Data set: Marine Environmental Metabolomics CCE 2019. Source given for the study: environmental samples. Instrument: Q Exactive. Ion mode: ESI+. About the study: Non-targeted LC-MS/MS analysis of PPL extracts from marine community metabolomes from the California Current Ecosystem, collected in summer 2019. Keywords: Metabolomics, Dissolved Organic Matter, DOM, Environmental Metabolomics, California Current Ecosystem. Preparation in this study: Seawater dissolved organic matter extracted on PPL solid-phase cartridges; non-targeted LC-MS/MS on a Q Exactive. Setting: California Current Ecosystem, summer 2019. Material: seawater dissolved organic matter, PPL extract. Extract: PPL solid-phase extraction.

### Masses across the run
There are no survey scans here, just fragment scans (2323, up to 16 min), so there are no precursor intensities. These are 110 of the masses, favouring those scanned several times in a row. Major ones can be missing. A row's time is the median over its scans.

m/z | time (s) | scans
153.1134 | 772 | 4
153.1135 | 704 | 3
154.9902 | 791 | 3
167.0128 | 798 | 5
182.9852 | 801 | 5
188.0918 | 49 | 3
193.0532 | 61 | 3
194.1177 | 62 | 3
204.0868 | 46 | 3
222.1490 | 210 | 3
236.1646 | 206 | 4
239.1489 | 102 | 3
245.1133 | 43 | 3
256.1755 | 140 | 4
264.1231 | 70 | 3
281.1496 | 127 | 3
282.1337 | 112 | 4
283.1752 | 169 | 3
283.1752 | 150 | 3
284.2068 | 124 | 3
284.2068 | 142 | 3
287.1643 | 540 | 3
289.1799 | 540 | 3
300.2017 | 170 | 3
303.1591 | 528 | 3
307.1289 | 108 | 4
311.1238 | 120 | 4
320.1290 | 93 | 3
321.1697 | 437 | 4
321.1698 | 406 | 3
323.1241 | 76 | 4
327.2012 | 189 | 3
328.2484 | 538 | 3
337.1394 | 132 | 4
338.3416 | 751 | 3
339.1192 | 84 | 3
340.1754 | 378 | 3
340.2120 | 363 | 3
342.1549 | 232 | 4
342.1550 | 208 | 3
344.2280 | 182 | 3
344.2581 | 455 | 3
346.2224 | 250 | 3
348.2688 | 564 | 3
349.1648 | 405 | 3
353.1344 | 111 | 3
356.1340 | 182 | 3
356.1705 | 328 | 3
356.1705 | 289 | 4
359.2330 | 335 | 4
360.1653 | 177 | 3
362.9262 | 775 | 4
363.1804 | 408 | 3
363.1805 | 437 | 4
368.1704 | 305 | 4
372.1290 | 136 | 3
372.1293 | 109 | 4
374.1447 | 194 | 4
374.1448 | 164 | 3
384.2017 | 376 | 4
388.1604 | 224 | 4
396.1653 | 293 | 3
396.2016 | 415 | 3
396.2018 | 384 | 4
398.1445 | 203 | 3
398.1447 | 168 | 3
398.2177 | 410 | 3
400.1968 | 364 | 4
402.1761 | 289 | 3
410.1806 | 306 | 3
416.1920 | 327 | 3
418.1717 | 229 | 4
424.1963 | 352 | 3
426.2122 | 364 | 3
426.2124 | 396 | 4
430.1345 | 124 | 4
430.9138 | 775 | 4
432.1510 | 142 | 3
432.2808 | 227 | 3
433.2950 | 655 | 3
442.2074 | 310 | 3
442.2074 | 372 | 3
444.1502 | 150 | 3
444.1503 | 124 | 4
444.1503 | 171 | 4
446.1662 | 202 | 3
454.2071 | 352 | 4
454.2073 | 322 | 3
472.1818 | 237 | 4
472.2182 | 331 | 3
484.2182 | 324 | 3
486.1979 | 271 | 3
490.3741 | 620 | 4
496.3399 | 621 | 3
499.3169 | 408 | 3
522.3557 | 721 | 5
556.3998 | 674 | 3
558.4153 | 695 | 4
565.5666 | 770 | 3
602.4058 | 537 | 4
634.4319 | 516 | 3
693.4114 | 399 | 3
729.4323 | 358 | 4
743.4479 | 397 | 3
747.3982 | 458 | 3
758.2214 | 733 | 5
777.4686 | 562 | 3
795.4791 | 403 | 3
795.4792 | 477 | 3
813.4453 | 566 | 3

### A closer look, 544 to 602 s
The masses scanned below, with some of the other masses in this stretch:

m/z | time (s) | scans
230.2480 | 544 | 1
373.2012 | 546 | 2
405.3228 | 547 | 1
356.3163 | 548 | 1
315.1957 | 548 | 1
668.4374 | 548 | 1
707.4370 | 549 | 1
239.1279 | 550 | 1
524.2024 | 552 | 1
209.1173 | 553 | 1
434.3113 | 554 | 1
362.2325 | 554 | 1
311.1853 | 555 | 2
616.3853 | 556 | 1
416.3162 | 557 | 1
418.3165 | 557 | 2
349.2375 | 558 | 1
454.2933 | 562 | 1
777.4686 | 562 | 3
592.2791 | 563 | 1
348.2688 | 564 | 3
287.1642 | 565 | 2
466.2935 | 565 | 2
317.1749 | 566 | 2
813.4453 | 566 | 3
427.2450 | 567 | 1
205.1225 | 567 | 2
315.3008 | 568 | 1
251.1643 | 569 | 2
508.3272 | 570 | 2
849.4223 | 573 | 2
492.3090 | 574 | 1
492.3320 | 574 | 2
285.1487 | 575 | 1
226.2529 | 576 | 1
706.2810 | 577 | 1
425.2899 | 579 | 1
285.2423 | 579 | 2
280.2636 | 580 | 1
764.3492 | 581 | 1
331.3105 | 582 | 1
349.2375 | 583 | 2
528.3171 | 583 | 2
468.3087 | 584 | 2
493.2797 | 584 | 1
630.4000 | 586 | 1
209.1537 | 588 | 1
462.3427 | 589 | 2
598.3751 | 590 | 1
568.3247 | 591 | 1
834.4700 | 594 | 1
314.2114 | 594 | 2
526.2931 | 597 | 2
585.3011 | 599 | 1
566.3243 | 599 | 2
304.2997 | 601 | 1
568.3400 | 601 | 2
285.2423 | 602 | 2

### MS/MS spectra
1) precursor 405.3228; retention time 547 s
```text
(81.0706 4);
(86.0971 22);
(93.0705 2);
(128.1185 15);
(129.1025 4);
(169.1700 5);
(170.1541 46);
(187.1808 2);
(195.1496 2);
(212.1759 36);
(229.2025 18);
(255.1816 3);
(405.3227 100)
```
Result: Likely formula C23H40N4O2 ([M+H]+, ion C23H41N4O2+). (p = 0.86)

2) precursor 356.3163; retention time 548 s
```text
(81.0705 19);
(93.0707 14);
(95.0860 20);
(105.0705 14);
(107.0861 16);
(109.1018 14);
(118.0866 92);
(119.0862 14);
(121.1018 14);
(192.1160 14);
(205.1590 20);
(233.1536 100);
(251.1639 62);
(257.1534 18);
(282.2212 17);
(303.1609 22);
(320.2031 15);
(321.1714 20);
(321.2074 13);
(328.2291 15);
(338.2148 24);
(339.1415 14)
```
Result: The ion is C21H42NO3+.

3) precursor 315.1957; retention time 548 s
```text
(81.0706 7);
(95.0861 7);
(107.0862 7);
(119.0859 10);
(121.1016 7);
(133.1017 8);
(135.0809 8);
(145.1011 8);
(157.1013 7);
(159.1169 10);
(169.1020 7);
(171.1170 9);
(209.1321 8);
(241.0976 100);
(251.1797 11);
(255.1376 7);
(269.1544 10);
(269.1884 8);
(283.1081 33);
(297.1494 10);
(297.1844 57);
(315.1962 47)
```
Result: The ion is C20H27O3+.

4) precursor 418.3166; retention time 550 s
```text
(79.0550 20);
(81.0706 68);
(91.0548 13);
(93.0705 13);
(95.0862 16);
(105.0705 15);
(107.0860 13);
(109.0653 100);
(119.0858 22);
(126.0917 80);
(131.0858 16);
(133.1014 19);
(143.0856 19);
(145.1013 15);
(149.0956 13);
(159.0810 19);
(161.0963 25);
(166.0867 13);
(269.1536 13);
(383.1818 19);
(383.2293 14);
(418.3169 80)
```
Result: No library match. Ranked ion formulas (unconfirmed): C22H44NO6+, score 0.71. If C22H44NO6+: peaks explained: 161.0963 C11H13O+, 159.0810 C11H11O+, 119.0858 C9H11+, 109.0653 C7H9O+, 81.0706 C6H9+, 79.0550 C6H7+.

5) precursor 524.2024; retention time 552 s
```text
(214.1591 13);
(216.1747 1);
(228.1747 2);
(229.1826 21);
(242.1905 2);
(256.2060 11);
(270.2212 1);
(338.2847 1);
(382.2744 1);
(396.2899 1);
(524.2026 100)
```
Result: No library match. Ranked ion formulas (unconfirmed): C27H30N3O8+, score 0.30.

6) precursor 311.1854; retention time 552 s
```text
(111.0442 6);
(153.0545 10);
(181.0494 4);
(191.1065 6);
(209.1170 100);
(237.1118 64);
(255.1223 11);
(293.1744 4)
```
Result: Best ion formula, uncertain: C17H27O5+. (p = 0.83)

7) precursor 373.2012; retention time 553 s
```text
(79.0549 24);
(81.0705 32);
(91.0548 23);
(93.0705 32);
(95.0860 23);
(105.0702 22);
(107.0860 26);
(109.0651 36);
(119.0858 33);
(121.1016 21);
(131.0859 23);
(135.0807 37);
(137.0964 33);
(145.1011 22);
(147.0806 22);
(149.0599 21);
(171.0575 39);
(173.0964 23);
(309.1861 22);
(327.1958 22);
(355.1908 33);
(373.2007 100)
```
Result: Best ion formula, uncertain: C22H29O5+. (p = 0.77)

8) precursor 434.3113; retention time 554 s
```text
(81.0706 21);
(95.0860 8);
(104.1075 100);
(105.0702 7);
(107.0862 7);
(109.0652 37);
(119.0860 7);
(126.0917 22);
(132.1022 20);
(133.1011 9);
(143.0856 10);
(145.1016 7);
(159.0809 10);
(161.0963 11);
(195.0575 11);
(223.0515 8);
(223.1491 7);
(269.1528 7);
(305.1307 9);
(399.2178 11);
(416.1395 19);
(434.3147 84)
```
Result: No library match. Ranked ion formulas (unconfirmed): C22H44NO7+, score 0.59. If C22H44NO7+: peaks explained: 161.0963 C11H13O+, 159.0809 C11H11O+, 109.0652 C7H9O+, 81.0706 C6H9+.

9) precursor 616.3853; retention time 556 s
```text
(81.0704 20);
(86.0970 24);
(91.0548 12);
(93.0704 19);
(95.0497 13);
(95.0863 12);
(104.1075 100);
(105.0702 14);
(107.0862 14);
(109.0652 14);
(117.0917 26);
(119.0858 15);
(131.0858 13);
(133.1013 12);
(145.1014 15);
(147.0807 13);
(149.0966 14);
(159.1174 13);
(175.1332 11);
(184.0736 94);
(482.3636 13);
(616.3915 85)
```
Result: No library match. Ranked ion formulas (unconfirmed): C35H54NO8+, score 0.87; C30H59NNaO8S+, score 0.12. The first would be C35H53NO8 as [M+H]+. Low-mass fragments fit 117.0917 C6H13O2+, 104.1075 C5H14NO+, 93.0704 C7H9+, 86.0970 C5H12N+, 81.0704 C6H9+.

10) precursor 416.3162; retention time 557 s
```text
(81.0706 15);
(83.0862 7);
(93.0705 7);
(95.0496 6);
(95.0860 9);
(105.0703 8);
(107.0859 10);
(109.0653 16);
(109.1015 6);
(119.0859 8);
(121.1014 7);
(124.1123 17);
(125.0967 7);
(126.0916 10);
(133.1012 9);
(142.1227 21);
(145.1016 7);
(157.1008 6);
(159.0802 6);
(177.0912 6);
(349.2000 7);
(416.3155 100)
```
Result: Peaks explained: 142.1227 C8H16NO+, 124.1123 C8H14N+, 109.0653 C7H9O+, 81.0706 C6H9+. Best ion formula, uncertain: C26H42NO3+. (p = 0.89)

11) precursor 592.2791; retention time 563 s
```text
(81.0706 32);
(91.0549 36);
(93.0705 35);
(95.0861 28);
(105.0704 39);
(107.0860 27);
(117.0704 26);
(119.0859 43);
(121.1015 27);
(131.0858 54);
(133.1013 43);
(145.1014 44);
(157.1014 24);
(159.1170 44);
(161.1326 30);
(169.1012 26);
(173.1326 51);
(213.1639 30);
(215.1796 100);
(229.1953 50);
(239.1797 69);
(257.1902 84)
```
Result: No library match. Ranked ion formulas (unconfirmed): C27H46NO11S+, score 0.24. Low-mass fragments fit 173.1326 C13H17+, 159.1170 C12H15+, 131.0858 C10H11+, 119.0859 C9H11+, 105.0704 C8H9+.

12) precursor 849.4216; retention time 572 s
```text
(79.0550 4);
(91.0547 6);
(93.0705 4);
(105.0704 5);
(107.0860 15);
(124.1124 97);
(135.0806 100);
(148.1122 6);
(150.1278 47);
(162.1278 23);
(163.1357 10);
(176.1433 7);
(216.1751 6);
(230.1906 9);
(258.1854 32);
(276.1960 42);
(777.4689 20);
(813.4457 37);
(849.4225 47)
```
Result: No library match. No confident formula. Precursor loses HCl to 813.4457. Low-mass fragments fit 162.1278 C11H16N+, 150.1278 C10H16N+, 135.0806 C9H11O+, 124.1124 C8H14N+, 107.0860 C8H11+.

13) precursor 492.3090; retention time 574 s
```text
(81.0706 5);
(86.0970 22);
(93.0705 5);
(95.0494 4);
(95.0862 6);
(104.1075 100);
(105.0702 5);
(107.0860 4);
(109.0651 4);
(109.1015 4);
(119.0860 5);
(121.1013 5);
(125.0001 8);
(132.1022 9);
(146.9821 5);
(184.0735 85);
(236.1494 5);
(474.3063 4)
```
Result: Fragments: 184.0735 C5H15NO4P+, 104.1075 C5H14NO+, 86.0970 C5H12N+. Likely formula C24H46NO7P ([M+H]+, ion C24H47NO7P+). (p = 0.89) Likely class: Glycerophospholipids.

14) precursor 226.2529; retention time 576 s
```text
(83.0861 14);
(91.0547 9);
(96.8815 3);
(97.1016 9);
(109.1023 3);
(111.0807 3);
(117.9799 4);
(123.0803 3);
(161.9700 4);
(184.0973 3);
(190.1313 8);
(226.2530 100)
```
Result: The ion is C15H32N+.

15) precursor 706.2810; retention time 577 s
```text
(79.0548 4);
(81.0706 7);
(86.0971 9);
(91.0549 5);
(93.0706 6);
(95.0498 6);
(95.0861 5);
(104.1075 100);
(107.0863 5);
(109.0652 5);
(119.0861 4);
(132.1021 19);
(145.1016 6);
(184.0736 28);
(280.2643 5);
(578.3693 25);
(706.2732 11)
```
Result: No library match. Ranked ion formulas (unconfirmed): C45H40NO7+, score 0.09. Low-mass fragments fit 132.1021 C6H14NO2+, 104.1075 C5H14NO+, 93.0706 C7H9+, 86.0971 C5H12N+, 81.0706 C6H9+.

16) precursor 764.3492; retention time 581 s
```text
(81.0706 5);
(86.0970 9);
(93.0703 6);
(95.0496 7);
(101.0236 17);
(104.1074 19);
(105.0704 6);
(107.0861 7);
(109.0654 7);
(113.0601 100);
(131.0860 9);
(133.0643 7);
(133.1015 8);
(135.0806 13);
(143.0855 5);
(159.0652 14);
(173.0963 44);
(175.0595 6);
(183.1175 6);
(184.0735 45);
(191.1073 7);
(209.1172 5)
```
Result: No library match. No confident formula. Low-mass fragments fit 135.0806 C9H11O+, 131.0860 C10H11+, 113.0601 C6H9O2+, 104.1074 C5H14NO+, 101.0236 C4H5O3+.

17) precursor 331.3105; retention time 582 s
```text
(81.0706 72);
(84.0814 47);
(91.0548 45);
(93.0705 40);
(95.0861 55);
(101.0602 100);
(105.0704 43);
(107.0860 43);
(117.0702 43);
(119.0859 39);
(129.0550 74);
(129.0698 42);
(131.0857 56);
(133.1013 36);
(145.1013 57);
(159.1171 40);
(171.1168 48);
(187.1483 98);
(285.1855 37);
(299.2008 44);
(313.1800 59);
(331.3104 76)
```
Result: Best ion formula, uncertain: C22H39N2+. (p = 0.75).
Candidates for C22H38N2 [M+H]+, with the chance of each:
- CC(C)C1=CC2=CCC3C(C)(CN)CCCC3(C)C2CC1CCN, p=0.05
- CC(C)C1=CC2=CCC3C(C)(CNCCN)CCCC3(C)C2CC1, p=0.04
- C=CC1(C)CCC=C2C1CCC1C(C)(CNCCN)CCCC21C, p=0.03
- none of these, p=0.88

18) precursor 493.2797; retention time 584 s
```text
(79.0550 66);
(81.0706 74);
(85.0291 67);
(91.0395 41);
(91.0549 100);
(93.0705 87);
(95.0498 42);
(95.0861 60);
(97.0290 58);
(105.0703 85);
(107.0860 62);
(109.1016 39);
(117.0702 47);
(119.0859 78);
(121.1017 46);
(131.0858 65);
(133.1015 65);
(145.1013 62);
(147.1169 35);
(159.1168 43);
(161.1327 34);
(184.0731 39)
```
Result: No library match. No confident formula. Low-mass fragments fit 119.0859 C9H11+, 105.0703 C8H9+, 93.0705 C7H9+, 91.0549 C7H7+, 81.0706 C6H9+.

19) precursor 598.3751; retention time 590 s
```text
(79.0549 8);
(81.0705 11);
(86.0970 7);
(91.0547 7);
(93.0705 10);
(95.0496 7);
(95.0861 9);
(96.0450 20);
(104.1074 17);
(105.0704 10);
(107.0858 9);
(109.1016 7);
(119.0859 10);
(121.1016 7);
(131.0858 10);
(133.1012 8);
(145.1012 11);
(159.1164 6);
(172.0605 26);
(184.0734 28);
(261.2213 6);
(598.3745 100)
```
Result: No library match. Ranked ion formulas (unconfirmed): C35H52NO7+, score 0.38. Low-mass fragments fit 131.0858 C10H11+, 105.0704 C8H9+, 104.1074 C5H14NO+, 96.0450 C5H6NO+, 81.0705 C6H9+.

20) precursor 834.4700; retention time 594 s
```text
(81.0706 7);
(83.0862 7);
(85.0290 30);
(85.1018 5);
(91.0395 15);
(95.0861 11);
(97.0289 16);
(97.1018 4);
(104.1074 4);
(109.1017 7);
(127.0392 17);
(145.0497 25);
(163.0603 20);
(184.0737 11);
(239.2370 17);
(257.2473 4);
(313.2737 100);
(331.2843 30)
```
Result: Likely formula C37H68O19 ([M+NH4]+, ion C37H72NO19+). (p = 0.86) Likely class: Glycerolipids.

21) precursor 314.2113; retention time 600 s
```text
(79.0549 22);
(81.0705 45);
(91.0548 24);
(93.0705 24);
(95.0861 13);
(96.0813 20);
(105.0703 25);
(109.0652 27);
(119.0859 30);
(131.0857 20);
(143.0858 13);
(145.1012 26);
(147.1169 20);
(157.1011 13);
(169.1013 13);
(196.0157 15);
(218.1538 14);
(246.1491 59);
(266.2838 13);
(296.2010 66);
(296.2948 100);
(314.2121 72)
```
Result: Peaks explained: 296.2010 C20H26NO+, 246.1491 C15H20NO2+, 119.0859 C9H11+, 81.0705 C6H9+. The ion is C20H28NO2+. (p = 1.00)

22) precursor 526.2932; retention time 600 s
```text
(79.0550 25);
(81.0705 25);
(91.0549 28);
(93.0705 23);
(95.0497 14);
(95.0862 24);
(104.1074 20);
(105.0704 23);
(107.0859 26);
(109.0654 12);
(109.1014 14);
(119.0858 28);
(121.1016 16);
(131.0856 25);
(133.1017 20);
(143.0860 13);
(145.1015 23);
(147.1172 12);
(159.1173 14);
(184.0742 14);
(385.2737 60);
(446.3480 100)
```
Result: Best ion formula, uncertain: C27H45NO7P+. (p = 0.89) Likely class: Glycerophospholipids.

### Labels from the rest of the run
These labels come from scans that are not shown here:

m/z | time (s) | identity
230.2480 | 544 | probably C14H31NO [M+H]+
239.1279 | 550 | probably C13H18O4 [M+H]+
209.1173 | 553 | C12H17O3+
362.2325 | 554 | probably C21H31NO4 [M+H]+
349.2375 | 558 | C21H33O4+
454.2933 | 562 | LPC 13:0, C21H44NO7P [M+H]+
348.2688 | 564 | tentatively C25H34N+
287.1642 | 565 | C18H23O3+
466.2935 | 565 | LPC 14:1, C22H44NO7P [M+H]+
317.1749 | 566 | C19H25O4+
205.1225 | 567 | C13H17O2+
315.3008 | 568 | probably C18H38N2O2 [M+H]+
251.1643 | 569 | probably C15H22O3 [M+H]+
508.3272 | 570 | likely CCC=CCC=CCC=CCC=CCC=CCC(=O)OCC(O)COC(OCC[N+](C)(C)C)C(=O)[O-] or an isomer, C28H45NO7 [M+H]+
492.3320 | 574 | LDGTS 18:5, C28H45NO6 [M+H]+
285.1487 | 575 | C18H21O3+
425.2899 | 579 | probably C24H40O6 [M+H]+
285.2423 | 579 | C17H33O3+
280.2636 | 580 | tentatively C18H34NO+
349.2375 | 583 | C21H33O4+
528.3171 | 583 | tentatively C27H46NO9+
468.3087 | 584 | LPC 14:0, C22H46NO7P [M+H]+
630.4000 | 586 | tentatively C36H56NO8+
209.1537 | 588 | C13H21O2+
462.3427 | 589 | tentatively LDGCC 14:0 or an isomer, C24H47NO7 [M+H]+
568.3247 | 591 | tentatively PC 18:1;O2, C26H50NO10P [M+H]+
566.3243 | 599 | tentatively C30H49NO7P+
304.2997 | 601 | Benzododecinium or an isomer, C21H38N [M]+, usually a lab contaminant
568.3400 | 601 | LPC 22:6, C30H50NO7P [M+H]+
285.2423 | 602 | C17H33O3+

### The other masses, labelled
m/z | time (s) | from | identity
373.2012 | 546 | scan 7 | tentatively C22H29O5+
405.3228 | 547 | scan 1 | probably C23H40N4O2 [M+H]+
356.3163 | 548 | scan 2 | probably C21H42NO3+
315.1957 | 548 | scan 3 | probably C20H27O3+
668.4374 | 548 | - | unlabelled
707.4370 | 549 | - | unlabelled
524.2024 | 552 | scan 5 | unlabelled
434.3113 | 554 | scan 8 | unlabelled
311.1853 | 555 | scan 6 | tentatively C17H27O5+
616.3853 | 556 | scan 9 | unlabelled
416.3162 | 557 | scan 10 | tentatively C26H42NO3+
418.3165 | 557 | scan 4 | unlabelled
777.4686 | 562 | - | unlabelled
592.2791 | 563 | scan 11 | unlabelled
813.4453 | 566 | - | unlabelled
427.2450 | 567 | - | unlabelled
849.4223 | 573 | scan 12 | unlabelled
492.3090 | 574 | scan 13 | probably C24H46NO7P [M+H]+
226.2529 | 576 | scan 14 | probably C15H32N+
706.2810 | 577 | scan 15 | unlabelled
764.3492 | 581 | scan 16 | unlabelled
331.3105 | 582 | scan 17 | tentatively C22H39N2+
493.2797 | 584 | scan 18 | unlabelled
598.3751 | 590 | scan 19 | unlabelled
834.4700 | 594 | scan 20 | probably C37H68O19 [M+NH4]+
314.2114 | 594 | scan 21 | C20H28NO2+
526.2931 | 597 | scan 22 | tentatively C27H45NO7P+
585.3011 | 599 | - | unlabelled